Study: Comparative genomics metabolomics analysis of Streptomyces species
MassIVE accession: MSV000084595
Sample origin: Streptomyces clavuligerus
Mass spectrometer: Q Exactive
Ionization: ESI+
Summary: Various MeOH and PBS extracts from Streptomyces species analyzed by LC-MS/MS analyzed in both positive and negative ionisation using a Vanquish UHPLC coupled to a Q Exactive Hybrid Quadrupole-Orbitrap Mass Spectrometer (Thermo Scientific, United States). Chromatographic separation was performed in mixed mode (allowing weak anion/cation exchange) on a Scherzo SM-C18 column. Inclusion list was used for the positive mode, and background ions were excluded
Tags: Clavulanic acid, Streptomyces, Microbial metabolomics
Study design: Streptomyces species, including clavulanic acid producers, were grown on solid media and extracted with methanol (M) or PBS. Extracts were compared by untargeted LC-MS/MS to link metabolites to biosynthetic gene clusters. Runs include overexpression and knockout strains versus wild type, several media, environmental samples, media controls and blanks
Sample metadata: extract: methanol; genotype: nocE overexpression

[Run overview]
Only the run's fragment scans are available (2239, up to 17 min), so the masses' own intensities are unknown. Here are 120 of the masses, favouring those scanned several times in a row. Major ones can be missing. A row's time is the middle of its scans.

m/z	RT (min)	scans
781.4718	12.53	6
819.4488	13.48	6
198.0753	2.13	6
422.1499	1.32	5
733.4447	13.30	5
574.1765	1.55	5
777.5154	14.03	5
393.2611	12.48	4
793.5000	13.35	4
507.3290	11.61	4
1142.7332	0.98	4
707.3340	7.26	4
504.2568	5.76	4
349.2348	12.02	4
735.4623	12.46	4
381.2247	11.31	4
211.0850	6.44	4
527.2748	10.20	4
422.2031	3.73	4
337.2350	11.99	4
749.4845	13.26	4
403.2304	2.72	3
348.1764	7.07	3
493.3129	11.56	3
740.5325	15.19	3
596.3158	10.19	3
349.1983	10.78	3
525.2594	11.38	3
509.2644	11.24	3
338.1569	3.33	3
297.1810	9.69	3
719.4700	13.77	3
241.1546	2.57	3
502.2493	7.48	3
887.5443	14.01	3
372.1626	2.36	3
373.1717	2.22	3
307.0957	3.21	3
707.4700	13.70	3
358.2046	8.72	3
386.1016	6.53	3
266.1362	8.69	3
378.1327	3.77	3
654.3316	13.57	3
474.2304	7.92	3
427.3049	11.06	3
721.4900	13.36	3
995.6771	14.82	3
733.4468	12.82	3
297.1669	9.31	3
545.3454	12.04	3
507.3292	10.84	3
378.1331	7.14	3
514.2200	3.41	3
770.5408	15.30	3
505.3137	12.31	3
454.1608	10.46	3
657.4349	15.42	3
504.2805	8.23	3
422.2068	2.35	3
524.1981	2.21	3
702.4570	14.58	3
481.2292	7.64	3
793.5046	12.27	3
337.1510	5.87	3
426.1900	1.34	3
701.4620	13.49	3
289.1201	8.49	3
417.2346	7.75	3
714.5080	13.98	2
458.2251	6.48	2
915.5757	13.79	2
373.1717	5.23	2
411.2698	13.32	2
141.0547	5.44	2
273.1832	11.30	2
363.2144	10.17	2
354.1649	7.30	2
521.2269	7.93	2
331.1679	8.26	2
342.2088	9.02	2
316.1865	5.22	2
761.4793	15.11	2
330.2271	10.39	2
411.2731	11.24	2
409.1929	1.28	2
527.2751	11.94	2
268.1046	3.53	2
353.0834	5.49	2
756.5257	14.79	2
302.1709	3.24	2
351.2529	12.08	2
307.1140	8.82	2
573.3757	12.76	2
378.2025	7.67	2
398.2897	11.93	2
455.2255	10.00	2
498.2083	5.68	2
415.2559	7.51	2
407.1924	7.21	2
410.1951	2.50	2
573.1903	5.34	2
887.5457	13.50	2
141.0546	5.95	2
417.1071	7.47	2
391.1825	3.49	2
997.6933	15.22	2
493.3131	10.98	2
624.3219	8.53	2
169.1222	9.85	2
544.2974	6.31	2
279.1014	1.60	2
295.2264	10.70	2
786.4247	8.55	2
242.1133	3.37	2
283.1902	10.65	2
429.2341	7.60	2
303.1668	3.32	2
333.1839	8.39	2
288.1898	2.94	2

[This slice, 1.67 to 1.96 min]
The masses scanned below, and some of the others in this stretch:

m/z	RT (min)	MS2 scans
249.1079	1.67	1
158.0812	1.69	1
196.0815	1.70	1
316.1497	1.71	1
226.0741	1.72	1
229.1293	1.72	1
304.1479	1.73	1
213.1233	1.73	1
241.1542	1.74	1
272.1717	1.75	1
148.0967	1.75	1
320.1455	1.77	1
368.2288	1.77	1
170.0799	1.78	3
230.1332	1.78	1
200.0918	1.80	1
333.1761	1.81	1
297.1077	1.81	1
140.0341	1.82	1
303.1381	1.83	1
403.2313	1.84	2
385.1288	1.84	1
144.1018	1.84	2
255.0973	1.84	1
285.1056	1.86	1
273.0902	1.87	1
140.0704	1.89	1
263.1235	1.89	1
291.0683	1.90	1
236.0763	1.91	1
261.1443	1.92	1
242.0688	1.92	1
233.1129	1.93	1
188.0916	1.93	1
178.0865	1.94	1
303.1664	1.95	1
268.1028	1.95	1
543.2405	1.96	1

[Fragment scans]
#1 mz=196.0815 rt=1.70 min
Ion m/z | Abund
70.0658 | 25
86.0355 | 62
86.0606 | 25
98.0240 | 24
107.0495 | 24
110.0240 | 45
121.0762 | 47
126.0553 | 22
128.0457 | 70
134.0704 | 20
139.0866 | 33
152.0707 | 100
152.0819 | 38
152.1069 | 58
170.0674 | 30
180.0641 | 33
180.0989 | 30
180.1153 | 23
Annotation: Best ion formula, uncertain: C6H14NO6+. Much of the strong signal is not assigned to this ion.

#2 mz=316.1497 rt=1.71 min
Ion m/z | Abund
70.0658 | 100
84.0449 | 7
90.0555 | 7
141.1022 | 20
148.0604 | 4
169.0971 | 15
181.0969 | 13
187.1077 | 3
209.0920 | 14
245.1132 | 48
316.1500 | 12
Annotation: [M+H]+ of C13H21N3O6; a weak lead is Ala-Pro-Glu, CC(N)C(=O)N1CCCC1C(=O)NC(CCC(=O)O)C(=O)O or something close to it.
Peak assignments:
- m/z 316.1500 C13H22N3O6+ (precursor)
- m/z 245.1132 C10H17N2O5+ loss of C3H5NO
- m/z 209.0920 C10H13N2O3+
- m/z 181.0969 C9H13N2O2+
- m/z 169.0971 C8H13N2O2+
- m/z 148.0604 C5H10NO4+
- m/z 141.1022 C7H13N2O+
- m/z 90.0555 C3H8NO2+
- m/z 84.0449 C4H6NO+
- m/z 70.0658 C4H8N+

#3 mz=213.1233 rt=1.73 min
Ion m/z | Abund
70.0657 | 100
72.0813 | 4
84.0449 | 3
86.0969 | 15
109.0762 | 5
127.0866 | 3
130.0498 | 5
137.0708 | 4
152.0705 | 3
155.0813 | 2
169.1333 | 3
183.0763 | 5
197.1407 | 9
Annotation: Ion C10H17N2O3+, likely [M+H]+ of C10H16N2O3; structure open. Likely class: Carboxylic acids and derivatives.
Peak assignments:
- m/z 183.0763 C8H11N2O3+ loss of C2H6
- m/z 130.0498 C5H8NO3+ loss of C5H9N
- m/z 109.0762 C6H9N2+
- m/z 86.0969 C5H12N+
- m/z 70.0657 C4H8N+
Possible structures for C10H16N2O3 [M+H]+ (probability):
- Pro-Pro, O=C(O)C1CCCN1C(=O)C1CCCN1: 46%
- not listed: 54%

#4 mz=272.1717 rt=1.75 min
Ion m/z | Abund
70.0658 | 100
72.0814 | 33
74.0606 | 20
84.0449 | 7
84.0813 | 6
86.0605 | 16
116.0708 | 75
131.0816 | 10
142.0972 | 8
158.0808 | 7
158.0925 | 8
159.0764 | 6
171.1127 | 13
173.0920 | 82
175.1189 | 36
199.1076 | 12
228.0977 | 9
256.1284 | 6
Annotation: Best ion formula, uncertain: C11H22N5O3+. The call may need more than this one scan.
Peak assignments:
- m/z 199.1076 C9H15N2O3+ loss of C2H7N3
- m/z 175.1189 C6H15N4O2+ loss of C5H7NO
- m/z 173.0920 C7H13N2O3+ loss of C4H9N3
- m/z 171.1127 C8H15N2O2+
- m/z 159.0764 C6H11N2O3+
- m/z 158.0925 C6H12N3O2+
- m/z 158.0808 C7H12NO3+
- m/z 142.0972 C6H12N3O+
- m/z 131.0816 C5H11N2O2+
- m/z 116.0708 C5H10NO2+
- m/z 86.0605 C4H8NO+
- m/z 84.0813 C5H10N+
- m/z 84.0449 C4H6NO+
- m/z 74.0606 C3H8NO+
- m/z 72.0814 C4H10N+
- m/z 70.0658 C4H8N+
Possible structures for C11H21N5O3 [M+H]+ (probability):
- NC(N)=NCCCC(N)C(=O)N1CCCC1C(=O)O: 32%
- not listed: 68%

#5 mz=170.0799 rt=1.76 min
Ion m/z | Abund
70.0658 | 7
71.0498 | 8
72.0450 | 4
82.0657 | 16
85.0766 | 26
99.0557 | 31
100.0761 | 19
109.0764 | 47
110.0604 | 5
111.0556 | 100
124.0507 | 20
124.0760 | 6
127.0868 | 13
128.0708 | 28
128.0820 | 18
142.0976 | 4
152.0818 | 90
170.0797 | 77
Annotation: Low-mass fragments fit 128.0820 C5H10N3O+, 128.0708 C6H10NO2+, 124.0760 C7H10NO+, 124.0507 C5H6N3O+, 111.0556 C5H7N2O+, 110.0604 C6H8NO+, 109.0764 C6H9N2+, 100.0761 C5H10NO+, 99.0557 C4H7N2O+, 82.0657 C5H8N+. Formula: undetermined. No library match.

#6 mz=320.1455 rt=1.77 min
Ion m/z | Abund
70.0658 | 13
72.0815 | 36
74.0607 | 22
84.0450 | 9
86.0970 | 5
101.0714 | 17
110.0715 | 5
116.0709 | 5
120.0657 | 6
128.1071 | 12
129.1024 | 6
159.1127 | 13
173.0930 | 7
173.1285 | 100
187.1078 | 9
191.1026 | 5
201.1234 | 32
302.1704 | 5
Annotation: Ion C12H22N3O7+, likely [M+H]+ of C12H21N3O7; structure open.
Peak assignments:
- m/z 201.1234 C9H17N2O3+
- m/z 191.1026 C7H15N2O4+
- m/z 187.1078 C8H15N2O3+
- m/z 173.1285 C8H17N2O2+
- m/z 173.0930 C7H13N2O3+
- m/z 159.1127 C7H15N2O2+
- m/z 129.1024 C6H13N2O+
- m/z 128.1071 C7H14NO+
- m/z 120.0657 C4H10NO3+
- m/z 116.0709 C5H10NO2+
- m/z 110.0715 C5H8N3+
- m/z 101.0714 C4H9N2O+
- m/z 86.0970 C5H12N+
- m/z 84.0450 C4H6NO+
- m/z 74.0607 C3H8NO+
- m/z 72.0815 C4H10N+
- m/z 70.0658 C4H8N+

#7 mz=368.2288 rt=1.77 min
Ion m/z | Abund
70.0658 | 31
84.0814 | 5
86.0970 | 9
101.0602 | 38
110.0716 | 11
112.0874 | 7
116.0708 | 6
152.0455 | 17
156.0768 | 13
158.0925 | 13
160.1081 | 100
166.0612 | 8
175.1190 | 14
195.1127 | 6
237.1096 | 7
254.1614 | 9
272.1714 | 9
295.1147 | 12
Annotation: Low-mass fragments fit 160.1081 C6H14N3O2+, 158.0925 C6H12N3O2+, 156.0768 C6H10N3O2+, 152.0455 C6H6N3O2+, 116.0708 C5H10NO2+, 112.0874 C5H10N3+, 110.0716 C5H8N3+, 101.0602 C5H9O2+, 86.0970 C5H12N+, 84.0814 C5H10N+. Formula: undetermined. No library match.

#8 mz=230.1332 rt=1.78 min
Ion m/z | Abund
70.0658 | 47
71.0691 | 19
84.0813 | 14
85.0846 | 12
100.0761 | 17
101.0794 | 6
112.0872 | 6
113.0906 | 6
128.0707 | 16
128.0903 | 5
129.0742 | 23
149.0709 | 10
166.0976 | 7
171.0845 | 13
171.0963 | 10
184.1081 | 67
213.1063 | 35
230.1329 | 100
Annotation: Ion C9H17N4O3+, likely [M+H]+ of C9H16N4O3; structure open. Likely class: Carboxylic acids and derivatives. The selected precursor is its M+1 isotope peak.

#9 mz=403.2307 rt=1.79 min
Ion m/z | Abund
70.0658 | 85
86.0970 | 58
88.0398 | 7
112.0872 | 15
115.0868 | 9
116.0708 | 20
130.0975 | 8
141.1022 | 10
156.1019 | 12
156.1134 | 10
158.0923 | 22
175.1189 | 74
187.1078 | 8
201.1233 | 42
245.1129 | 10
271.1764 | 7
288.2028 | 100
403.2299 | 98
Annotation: [M+H]+ of C16H30N6O6; a weak lead is aspartylleucylarginine, CC(C)CC(NC(=O)C(N)CC(=O)O)C(=O)NC(CCCN=C(N)N)C(=O)O or something close to it.
Peak assignments:
- m/z 403.2299 C16H31N6O6+ (precursor)
- m/z 288.2028 C12H26N5O3+
- m/z 271.1764 C12H23N4O3+
- m/z 245.1129 C10H17N2O5+
- m/z 201.1233 C9H17N2O3+
- m/z 187.1078 C8H15N2O3+
- m/z 175.1189 C6H15N4O2+
- m/z 158.0923 C6H12N3O2+
- m/z 156.1134 C7H14N3O+
- m/z 156.1019 C8H14NO2+
- m/z 141.1022 C7H13N2O+
- m/z 130.0975 C5H12N3O+
- m/z 116.0708 C5H10NO2+
- m/z 115.0868 C5H11N2O+
- m/z 112.0872 C5H10N3+
- m/z 88.0398 C3H6NO2+
- m/z 86.0970 C5H12N+
- m/z 70.0658 C4H8N+
Possible structures for C16H30N6O6 [M+H]+ (probability):
- aspartylleucylarginine, CC(C)CC(NC(=O)C(N)CC(=O)O)C(=O)NC(CCCN=C(N)N)C(=O)O: 29%
- Asp-Ile-Arg, CCC(C)C(NC(=O)C(N)CC(=O)O)C(=O)NC(CCCN=C(N)N)C(=O)O: 10%
- not listed: 61%

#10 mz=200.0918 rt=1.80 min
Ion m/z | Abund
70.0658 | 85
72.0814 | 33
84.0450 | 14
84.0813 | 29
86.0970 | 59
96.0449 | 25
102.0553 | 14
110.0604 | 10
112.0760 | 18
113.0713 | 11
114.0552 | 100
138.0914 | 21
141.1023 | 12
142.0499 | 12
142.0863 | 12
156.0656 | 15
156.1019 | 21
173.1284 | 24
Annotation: The ion is C9H14NO4+.
Peak assignments:
- m/z 156.1019 C8H14NO2+ loss of CO2
- m/z 156.0656 C7H10NO3+ loss of C2H4O
- m/z 142.0863 C7H12NO2+ loss of C2H2O2
- m/z 142.0499 C6H8NO3+ loss of C3H6O
- m/z 138.0914 C8H12NO+ loss of CH2O3
- m/z 114.0552 C5H8NO2+ loss of C4H6O2
- m/z 112.0760 C6H10NO+ loss of C3H4O3
- m/z 110.0604 C6H8NO+ loss of C3H6O3
- m/z 102.0553 C4H8NO2+ loss of C5H6O2
- m/z 96.0449 C5H6NO+
- m/z 86.0970 C5H12N+
- m/z 84.0813 C5H10N+
- m/z 84.0450 C4H6NO+
- m/z 72.0814 C4H10N+
- m/z 70.0658 C4H8N+

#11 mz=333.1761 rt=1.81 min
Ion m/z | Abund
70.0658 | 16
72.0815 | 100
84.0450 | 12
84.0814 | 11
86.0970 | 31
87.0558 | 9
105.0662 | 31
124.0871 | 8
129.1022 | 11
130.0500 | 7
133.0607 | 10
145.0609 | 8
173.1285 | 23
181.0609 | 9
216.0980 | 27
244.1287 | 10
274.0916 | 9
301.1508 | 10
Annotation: Ion C13H25N4O6+, likely [M+H]+ of C13H24N4O6; structure open.
Peak assignments:
- m/z 301.1508 C12H21N4O5+ loss of CH4O
- m/z 244.1287 C10H18N3O4+ loss of C3H7NO2
- m/z 216.0980 C8H14N3O4+
- m/z 181.0609 C8H9N2O3+
- m/z 173.1285 C8H17N2O2+
- m/z 145.0609 C5H9N2O3+
- m/z 133.0607 C4H9N2O3+
- m/z 130.0500 C5H8NO3+
- m/z 129.1022 C6H13N2O+
- m/z 124.0871 C6H10N3+
- m/z 105.0662 C3H9N2O2+
- m/z 87.0558 C3H7N2O+
- m/z 86.0970 C5H12N+
- m/z 84.0814 C5H10N+
- m/z 84.0450 C4H6NO+
- m/z 72.0815 C4H10N+
- m/z 70.0658 C4H8N+

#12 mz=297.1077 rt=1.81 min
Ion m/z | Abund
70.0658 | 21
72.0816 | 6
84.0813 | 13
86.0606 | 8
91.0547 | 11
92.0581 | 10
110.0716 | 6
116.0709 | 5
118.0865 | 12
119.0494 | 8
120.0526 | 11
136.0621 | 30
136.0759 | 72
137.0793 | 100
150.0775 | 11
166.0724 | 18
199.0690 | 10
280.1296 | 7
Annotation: Ion C13H17N2O6+, likely [M+H]+ of C13H16N2O6; structure open.

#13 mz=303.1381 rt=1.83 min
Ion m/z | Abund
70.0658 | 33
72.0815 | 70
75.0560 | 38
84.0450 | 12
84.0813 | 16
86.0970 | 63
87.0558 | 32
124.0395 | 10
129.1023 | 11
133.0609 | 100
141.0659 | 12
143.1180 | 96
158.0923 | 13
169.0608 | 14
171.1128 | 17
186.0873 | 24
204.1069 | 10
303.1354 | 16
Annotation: Low-mass fragments fit 171.1128 C8H15N2O2+, 169.0608 C7H9N2O3+, 143.1180 C7H15N2O+, 141.0659 C6H9N2O2+, 129.1023 C6H13N2O+, 124.0395 C6H6NO2+, 87.0558 C3H7N2O+, 86.0970 C5H12N+, 84.0813 C5H10N+, 84.0450 C4H6NO+. Possible markers: 86.0970 (leucine or isoleucine immonium), 84.0813 (lysine or pipecolate immonium). Formula: undetermined. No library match.

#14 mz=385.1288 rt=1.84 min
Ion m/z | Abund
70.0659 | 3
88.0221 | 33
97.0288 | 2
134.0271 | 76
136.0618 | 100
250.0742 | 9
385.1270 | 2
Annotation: Putatively S-adenosylhomocysteine (C14H20N6O5S, [M+H]+): Nc1ncnc2c1ncn2C1OC(CSCCC(N)C(=O)O)C(O)C1O.
Peak assignments:
- m/z 385.1270 C14H21N6O5S+ (precursor)
- m/z 250.0742 C9H16NO5S+ from *C1OC(CSCCC(N)C(=O)O)C(O)C1O
- m/z 136.0618 C5H6N5+ protonated adenine
- m/z 134.0271 C4H8NO2S+ from *SCCC(N)C(=O)O
- m/z 97.0288 C5H5O2+
- m/z 88.0221 C3H6NS+

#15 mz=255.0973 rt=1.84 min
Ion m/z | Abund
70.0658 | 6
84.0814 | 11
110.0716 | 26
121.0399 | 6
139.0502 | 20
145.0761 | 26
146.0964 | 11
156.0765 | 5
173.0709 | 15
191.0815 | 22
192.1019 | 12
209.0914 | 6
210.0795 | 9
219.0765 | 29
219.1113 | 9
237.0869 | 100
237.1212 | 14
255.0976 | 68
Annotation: The ion is C11H15N2O5+.
Peak assignments:
- m/z 255.0976 C11H15N2O5+ (precursor)
- m/z 237.0869 C11H13N2O4+ loss of H2O
- m/z 219.0765 C11H11N2O3+ loss of 2 H2O
- m/z 209.0914 C10H13N2O3+ loss of CH2O2
- m/z 191.0815 C10H11N2O2+ loss of CH2O2 + H2O
- m/z 173.0709 C10H9N2O+
- m/z 146.0964 C10H12N+
- m/z 145.0761 C9H9N2+
- m/z 139.0502 C6H7N2O2+
- m/z 121.0399 C6H5N2O+
- m/z 84.0814 C5H10N+
- m/z 70.0658 C4H8N+

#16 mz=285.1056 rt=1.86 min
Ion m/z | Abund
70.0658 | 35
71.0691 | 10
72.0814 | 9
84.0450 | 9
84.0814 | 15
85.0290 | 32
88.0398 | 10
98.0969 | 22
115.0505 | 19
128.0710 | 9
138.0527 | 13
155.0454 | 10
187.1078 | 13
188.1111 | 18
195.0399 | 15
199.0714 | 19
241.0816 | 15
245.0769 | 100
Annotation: Best ion formula, uncertain: C10H18N2NaO6+. This ion alone may not settle the call.
Peak assignments:
- m/z 199.0714 C8H11N2O4+
- m/z 187.1078 C8H15N2O3+ loss of C2H3NaO3
- m/z 155.0454 C6H7N2O3+
- m/z 138.0527 C5H9NNaO2+
- m/z 128.0710 C6H10NO2+
- m/z 115.0505 C4H7N2O2+
- m/z 98.0969 C6H12N+
- m/z 88.0398 C3H6NO2+
- m/z 85.0290 C4H5O2+
- m/z 84.0814 C5H10N+
- m/z 84.0450 C4H6NO+
- m/z 72.0814 C4H10N+
- m/z 70.0658 C4H8N+

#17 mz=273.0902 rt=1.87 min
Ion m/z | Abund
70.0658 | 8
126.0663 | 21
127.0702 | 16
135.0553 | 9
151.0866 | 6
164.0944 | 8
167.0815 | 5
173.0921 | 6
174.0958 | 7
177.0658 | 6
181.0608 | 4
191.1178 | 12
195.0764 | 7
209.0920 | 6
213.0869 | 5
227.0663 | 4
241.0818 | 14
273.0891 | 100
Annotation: Low-mass fragments fit 173.0921 C7H13N2O3+, 167.0815 C8H11N2O2+, 151.0866 C8H11N2O+. Formula: undetermined. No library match.

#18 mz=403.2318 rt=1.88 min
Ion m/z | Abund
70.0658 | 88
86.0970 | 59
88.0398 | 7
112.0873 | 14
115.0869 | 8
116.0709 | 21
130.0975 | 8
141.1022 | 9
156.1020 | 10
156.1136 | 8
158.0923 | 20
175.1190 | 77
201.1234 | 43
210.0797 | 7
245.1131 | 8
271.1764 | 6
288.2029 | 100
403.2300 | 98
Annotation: [M+H]+ of C16H30N6O6; a weak lead is aspartylleucylarginine, CC(C)CC(NC(=O)C(N)CC(=O)O)C(=O)NC(CCCN=C(N)N)C(=O)O or something close to it.
Peak assignments:
- m/z 403.2300 C16H31N6O6+ (precursor)
- m/z 288.2029 C12H26N5O3+
- m/z 271.1764 C12H23N4O3+
- m/z 245.1131 C10H17N2O5+
- m/z 201.1234 C9H17N2O3+
- m/z 175.1190 C6H15N4O2+
- m/z 158.0923 C6H12N3O2+
- m/z 156.1136 C7H14N3O+
- m/z 156.1020 C8H14NO2+
- m/z 141.1022 C7H13N2O+
- m/z 130.0975 C5H12N3O+
- m/z 116.0709 C5H10NO2+
- m/z 115.0869 C5H11N2O+
- m/z 112.0873 C5H10N3+
- m/z 88.0398 C3H6NO2+
- m/z 86.0970 C5H12N+
- m/z 70.0658 C4H8N+
Possible structures for C16H30N6O6 [M+H]+ (probability):
- aspartylleucylarginine, CC(C)CC(NC(=O)C(N)CC(=O)O)C(=O)NC(CCCN=C(N)N)C(=O)O: 29%
- Asp-Ile-Arg, CCC(C)C(NC(=O)C(N)CC(=O)O)C(=O)NC(CCCN=C(N)N)C(=O)O: 10%
- not listed: 61%

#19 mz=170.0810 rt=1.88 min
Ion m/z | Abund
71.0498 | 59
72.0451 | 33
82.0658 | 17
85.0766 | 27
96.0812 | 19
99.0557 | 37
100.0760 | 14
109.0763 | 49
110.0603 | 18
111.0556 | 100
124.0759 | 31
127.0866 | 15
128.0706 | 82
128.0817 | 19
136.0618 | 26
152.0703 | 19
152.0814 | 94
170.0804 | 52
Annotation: The ion is C8H12NO3+. This scan alone may not settle the call. Much of the strong signal is not assigned to this ion.

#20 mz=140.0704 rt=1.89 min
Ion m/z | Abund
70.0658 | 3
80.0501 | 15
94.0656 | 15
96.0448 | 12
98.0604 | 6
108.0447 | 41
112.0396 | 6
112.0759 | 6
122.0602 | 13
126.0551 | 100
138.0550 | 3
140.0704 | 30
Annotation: Ion C7H10NO2+, likely [M+H]+ of C7H9NO2; structure open.
Peak assignments:
- m/z 140.0704 C7H10NO2+ (precursor)
- m/z 126.0551 C6H8NO2+ loss of CH2
- m/z 122.0602 C7H8NO+ loss of H2O
- m/z 112.0759 C6H10NO+ loss of CO
- m/z 112.0396 C5H6NO2+ loss of C2H4
- m/z 108.0447 C6H6NO+ loss of CH4O
- m/z 98.0604 C5H8NO+ loss of C2H2O
- m/z 96.0448 C5H6NO+ loss of C2H4O
- m/z 94.0656 C6H8N+ loss of CH2O2
- m/z 80.0501 C5H6N+ loss of C2H4O2

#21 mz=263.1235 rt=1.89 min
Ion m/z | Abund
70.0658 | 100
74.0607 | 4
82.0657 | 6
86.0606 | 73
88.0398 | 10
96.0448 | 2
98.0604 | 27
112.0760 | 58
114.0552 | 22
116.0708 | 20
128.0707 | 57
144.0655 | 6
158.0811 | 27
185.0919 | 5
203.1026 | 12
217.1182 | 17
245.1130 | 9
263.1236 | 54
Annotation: Ion C10H19N2O6+, likely [M+H]+ of C10H18N2O6; structure open.
Peak assignments:
- m/z 263.1236 C10H19N2O6+ (precursor)
- m/z 245.1130 C10H17N2O5+ loss of H2O
- m/z 217.1182 C9H17N2O4+ loss of CH2O2
- m/z 203.1026 C8H15N2O4+ loss of C2H4O2
- m/z 185.0919 C8H13N2O3+ loss of C2H6O3
- m/z 158.0811 C7H12NO3+
- m/z 144.0655 C6H10NO3+
- m/z 128.0707 C6H10NO2+
- m/z 116.0708 C5H10NO2+
- m/z 114.0552 C5H8NO2+
- m/z 112.0760 C6H10NO+
- m/z 98.0604 C5H8NO+
- m/z 88.0398 C3H6NO2+
- m/z 86.0606 C4H8NO+
- m/z 82.0657 C5H8N+
- m/z 70.0658 C4H8N+

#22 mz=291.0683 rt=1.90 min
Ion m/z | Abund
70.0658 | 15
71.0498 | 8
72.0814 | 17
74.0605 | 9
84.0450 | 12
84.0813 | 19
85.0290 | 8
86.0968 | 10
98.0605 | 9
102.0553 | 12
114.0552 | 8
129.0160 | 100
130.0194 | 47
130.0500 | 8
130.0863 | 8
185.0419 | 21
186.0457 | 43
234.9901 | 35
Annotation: Neutral losses: C6H10O5 to 129.0160. Low-mass fragments fit 130.0500 C5H8NO3+, 114.0552 C5H8NO2+, 102.0553 C4H8NO2+, 86.0968 C5H12N+, 85.0290 C4H5O2+, 84.0813 C5H10N+, 84.0450 C4H6NO+, 74.0605 C3H8NO+. Possible markers: 84.0813 (lysine or pipecolate immonium). Formula: undetermined. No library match.

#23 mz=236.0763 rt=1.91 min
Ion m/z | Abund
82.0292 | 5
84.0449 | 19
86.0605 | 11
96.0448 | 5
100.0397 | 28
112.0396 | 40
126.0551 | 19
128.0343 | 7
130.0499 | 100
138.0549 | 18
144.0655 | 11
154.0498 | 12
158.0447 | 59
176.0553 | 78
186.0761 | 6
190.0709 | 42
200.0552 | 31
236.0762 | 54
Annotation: Ion C8H14NO7+, likely [M+H]+ of C8H13NO7; structure open.
Peak assignments:
- m/z 236.0762 C8H14NO7+ (precursor)
- m/z 200.0552 C8H10NO5+ loss of 2 H2O
- m/z 190.0709 C7H12NO5+ loss of CH2O2
- m/z 176.0553 C6H10NO5+ loss of C2H4O2
- m/z 158.0447 C6H8NO4+ loss of C2H6O3
- m/z 154.0498 C7H8NO3+
- m/z 144.0655 C6H10NO3+ loss of C2H4O4
- m/z 138.0549 C7H8NO2+
- m/z 130.0499 C5H8NO3+
- m/z 128.0343 C5H6NO3+
- m/z 126.0551 C6H8NO2+
- m/z 112.0396 C5H6NO2+
- m/z 100.0397 C4H6NO2+
- m/z 96.0448 C5H6NO+
- m/z 86.0605 C4H8NO+
- m/z 84.0449 C4H6NO+
- m/z 82.0292 C4H4NO+
Possible structures for C8H13NO7 [M+H]+ (probability):
- 2-[(1-carboxy-2-hydroxypropyl)amino]butanedioic acid, CC(O)C(NC(CC(=O)O)C(=O)O)C(=O)O: 33%
- O=C(O)CC(NC(CCO)C(=O)O)C(=O)O (in silico): 4%
- O=C(O)CC(NCCC(O)C(=O)O)C(=O)O (in silico): 3%
- not listed: 60%

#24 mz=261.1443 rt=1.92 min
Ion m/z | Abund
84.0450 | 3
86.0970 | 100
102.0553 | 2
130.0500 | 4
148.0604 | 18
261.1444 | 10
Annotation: Likely Leu-Glu, CC(C)CC(N)C(=O)NC(CCC(=O)O)C(=O)O or a close isomer (C11H20N2O5, [M+H]+).
Peak assignments:
- m/z 261.1444 C11H21N2O5+ (precursor)
- m/z 148.0604 C5H10NO4+
- m/z 130.0500 C5H8NO3+
- m/z 86.0970 C5H12N+

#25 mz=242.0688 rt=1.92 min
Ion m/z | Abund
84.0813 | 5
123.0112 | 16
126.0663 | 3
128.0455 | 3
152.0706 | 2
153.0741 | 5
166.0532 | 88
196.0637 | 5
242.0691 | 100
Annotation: Ion C7H16NO6S+, likely [M+H]+ of C7H15NO6S; structure open.
Peak assignments:
- m/z 242.0691 C7H16NO6S+ (precursor)
- m/z 196.0637 C6H14NO4S+ loss of CH2O2
- m/z 166.0532 C5H12NO3S+ loss of C2H4O3
- m/z 123.0112 C3H7O3S+
- m/z 84.0813 C5H10N+

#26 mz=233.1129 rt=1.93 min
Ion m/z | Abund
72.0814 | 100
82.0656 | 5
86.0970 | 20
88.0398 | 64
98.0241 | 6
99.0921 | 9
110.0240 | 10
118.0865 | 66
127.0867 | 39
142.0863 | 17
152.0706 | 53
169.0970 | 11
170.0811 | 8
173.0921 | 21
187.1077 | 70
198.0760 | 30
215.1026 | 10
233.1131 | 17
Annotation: Ion C9H17N2O5+, likely [M+H]+ of C9H16N2O5; structure open. Likely class: Carboxylic acids and derivatives.
Peak assignments:
- m/z 233.1131 C9H17N2O5+ (precursor)
- m/z 215.1026 C9H15N2O4+ loss of H2O
- m/z 198.0760 C9H12NO4+ loss of H2O + NH3
- m/z 187.1077 C8H15N2O3+ loss of CH2O2
- m/z 173.0921 C7H13N2O3+ loss of C2H4O2
- m/z 170.0811 C8H12NO3+ loss of CH5NO2
- m/z 169.0970 C8H13N2O2+ loss of CH2O2 + H2O
- m/z 152.0706 C8H10NO2+
- m/z 142.0863 C7H12NO2+ loss of C2H5NO3
- m/z 127.0867 C6H11N2O+
- m/z 118.0865 C5H12NO2+
- m/z 110.0240 C5H4NO2+
- m/z 99.0921 C5H11N2+
- m/z 98.0241 C4H4NO2+
- m/z 88.0398 C3H6NO2+
- m/z 86.0970 C5H12N+
- m/z 82.0656 C5H8N+
- m/z 72.0814 C4H10N+

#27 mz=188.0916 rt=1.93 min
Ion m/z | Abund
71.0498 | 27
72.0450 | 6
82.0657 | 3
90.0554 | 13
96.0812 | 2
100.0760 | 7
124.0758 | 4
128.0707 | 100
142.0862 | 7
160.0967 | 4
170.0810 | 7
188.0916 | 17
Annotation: Ion C8H14NO4+, likely [M+H]+ of C8H13NO4; structure open.
Peak assignments:
- m/z 188.0916 C8H14NO4+ (precursor)
- m/z 170.0810 C8H12NO3+ loss of H2O
- m/z 160.0967 C7H14NO3+ loss of CO
- m/z 142.0862 C7H12NO2+ loss of CH2O2
- m/z 128.0707 C6H10NO2+ loss of C2H4O2
- m/z 124.0758 C7H10NO+ loss of CH2O2 + H2O
- m/z 100.0760 C5H10NO+ loss of C3H4O3
- m/z 90.0554 C3H8NO2+ loss of C5H6O2
- m/z 72.0450 C3H6NO+
- m/z 71.0498 C4H7O+

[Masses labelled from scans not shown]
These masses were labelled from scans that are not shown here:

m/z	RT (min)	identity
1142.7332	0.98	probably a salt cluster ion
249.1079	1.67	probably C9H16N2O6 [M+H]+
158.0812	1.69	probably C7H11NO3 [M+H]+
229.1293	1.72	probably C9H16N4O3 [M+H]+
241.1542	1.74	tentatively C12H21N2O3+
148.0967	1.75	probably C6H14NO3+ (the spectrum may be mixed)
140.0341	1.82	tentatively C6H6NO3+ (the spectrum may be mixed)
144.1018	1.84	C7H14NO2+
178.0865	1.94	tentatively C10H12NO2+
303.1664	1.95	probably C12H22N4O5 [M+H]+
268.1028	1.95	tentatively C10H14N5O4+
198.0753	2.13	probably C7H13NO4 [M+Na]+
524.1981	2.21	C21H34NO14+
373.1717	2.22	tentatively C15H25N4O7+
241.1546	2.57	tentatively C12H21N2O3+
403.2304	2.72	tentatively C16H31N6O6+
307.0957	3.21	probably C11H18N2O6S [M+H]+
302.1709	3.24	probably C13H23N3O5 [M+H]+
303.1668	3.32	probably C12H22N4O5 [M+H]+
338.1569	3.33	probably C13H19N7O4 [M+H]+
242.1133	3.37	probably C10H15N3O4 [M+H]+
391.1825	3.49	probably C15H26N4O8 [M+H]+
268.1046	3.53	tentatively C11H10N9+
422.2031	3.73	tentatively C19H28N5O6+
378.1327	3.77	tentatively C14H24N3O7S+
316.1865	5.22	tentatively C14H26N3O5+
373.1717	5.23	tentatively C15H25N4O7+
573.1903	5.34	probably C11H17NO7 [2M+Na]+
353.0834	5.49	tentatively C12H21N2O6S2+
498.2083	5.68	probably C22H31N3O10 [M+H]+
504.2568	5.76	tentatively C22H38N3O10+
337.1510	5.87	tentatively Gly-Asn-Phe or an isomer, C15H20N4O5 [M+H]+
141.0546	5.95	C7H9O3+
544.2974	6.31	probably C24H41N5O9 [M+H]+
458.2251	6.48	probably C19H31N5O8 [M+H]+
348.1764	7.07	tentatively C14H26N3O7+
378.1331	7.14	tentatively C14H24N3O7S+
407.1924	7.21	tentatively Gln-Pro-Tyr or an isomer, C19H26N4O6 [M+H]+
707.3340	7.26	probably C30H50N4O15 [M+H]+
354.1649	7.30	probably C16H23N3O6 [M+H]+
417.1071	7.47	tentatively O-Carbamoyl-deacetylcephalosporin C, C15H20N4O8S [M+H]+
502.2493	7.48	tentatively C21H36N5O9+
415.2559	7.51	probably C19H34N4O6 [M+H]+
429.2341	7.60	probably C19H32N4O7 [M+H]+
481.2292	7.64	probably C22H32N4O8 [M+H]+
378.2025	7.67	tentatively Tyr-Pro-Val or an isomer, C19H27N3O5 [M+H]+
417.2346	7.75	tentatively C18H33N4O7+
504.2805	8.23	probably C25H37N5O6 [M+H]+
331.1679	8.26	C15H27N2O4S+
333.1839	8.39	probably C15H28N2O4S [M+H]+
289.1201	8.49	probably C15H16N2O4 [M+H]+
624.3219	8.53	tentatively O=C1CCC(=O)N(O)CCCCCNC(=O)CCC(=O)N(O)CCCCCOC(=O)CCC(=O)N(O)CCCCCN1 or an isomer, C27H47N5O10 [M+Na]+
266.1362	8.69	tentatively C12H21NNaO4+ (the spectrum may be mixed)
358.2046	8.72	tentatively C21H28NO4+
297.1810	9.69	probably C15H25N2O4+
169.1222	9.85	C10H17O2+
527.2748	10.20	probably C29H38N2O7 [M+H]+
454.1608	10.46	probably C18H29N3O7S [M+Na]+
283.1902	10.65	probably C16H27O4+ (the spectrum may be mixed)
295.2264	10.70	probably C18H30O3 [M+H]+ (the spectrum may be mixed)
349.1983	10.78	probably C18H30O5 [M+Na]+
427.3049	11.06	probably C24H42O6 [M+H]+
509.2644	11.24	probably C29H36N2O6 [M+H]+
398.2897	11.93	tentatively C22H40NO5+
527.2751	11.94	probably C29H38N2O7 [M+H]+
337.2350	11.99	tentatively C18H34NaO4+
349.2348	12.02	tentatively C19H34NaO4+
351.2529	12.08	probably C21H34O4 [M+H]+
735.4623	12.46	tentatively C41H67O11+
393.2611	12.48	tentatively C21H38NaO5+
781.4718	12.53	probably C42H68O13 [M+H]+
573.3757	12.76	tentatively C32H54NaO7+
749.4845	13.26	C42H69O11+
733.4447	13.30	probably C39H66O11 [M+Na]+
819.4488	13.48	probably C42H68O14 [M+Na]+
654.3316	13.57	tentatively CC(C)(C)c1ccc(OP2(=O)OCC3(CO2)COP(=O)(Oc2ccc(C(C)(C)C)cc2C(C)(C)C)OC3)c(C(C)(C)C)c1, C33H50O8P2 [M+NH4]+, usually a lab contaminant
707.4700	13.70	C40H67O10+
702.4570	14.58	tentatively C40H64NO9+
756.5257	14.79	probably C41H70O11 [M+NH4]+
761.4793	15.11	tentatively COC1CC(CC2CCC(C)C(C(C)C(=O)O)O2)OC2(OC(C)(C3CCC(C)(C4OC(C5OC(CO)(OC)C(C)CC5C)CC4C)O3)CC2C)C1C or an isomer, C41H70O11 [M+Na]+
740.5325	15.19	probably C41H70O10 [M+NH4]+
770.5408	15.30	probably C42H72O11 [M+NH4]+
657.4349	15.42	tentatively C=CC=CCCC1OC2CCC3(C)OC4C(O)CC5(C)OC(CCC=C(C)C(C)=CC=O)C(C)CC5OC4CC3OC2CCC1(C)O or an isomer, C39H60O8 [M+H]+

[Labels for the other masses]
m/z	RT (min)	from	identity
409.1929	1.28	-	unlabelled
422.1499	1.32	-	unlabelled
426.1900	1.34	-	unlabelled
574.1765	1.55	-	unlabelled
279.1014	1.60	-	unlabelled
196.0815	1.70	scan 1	tentatively C6H14NO6+ (the spectrum may be mixed)
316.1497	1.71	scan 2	tentatively Ala-Pro-Glu or an isomer, C13H21N3O6 [M+H]+
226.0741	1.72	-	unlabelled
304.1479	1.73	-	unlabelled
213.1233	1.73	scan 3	probably C10H16N2O3 [M+H]+
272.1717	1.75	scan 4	tentatively C11H22N5O3+
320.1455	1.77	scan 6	probably C12H21N3O7 [M+H]+
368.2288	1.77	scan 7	unlabelled
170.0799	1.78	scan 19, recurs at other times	probably C8H12NO3+ (the spectrum may be mixed) (perhaps background, or a peak's tail)
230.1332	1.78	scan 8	perhaps an isotope peak of C9H17N4O3+
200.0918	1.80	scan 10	C9H14NO4+
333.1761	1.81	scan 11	probably C13H24N4O6 [M+H]+
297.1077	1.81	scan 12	probably C13H16N2O6 [M+H]+
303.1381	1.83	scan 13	unlabelled
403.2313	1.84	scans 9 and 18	tentatively aspartylleucylarginine or an isomer, C16H30N6O6 [M+H]+
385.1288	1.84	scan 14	putatively S-adenosylhomocysteine, C14H20N6O5S [M+H]+
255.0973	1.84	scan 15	C11H15N2O5+
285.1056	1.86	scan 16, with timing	probably [M+Na]+ of the molecule that gives 263.1235 (C10H18N2O6)
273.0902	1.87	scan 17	unlabelled
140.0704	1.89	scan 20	probably C7H9NO2 [M+H]+
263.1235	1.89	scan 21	probably C10H18N2O6 [M+H]+
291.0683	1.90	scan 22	unlabelled
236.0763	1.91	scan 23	probably C8H13NO7 [M+H]+
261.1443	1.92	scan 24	likely Leu-Glu or an isomer, C11H20N2O5 [M+H]+
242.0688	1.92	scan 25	probably C7H15NO6S [M+H]+
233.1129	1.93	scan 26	probably C9H16N2O5 [M+H]+
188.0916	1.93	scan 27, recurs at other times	probably C8H13NO4 [M+H]+ (perhaps background, or a peak's tail)
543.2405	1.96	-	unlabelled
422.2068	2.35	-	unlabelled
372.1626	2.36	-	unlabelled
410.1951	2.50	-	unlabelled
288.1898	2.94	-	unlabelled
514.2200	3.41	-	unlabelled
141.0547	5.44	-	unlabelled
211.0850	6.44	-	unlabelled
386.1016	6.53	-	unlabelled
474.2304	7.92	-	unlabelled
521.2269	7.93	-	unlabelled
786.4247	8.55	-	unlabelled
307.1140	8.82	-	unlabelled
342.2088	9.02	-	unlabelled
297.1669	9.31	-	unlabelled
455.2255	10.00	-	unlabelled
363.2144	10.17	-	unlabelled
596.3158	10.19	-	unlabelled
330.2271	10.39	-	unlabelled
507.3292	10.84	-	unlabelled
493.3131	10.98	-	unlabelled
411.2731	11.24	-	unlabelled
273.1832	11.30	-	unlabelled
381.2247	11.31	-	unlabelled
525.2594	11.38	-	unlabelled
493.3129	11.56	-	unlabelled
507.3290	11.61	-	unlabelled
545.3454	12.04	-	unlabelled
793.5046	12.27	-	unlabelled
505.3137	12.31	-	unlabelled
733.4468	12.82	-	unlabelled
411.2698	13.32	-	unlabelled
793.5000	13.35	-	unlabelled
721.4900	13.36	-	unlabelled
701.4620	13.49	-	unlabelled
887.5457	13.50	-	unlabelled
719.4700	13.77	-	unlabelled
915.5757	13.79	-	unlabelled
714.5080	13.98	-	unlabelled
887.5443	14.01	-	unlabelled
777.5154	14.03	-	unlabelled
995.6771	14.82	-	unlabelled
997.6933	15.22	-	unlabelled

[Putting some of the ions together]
- At 1.89 min, 2 masses probably come from one molecule, C10H18N2O6: 263.1235 [M+H]+ and 285.1056 [M+Na]+.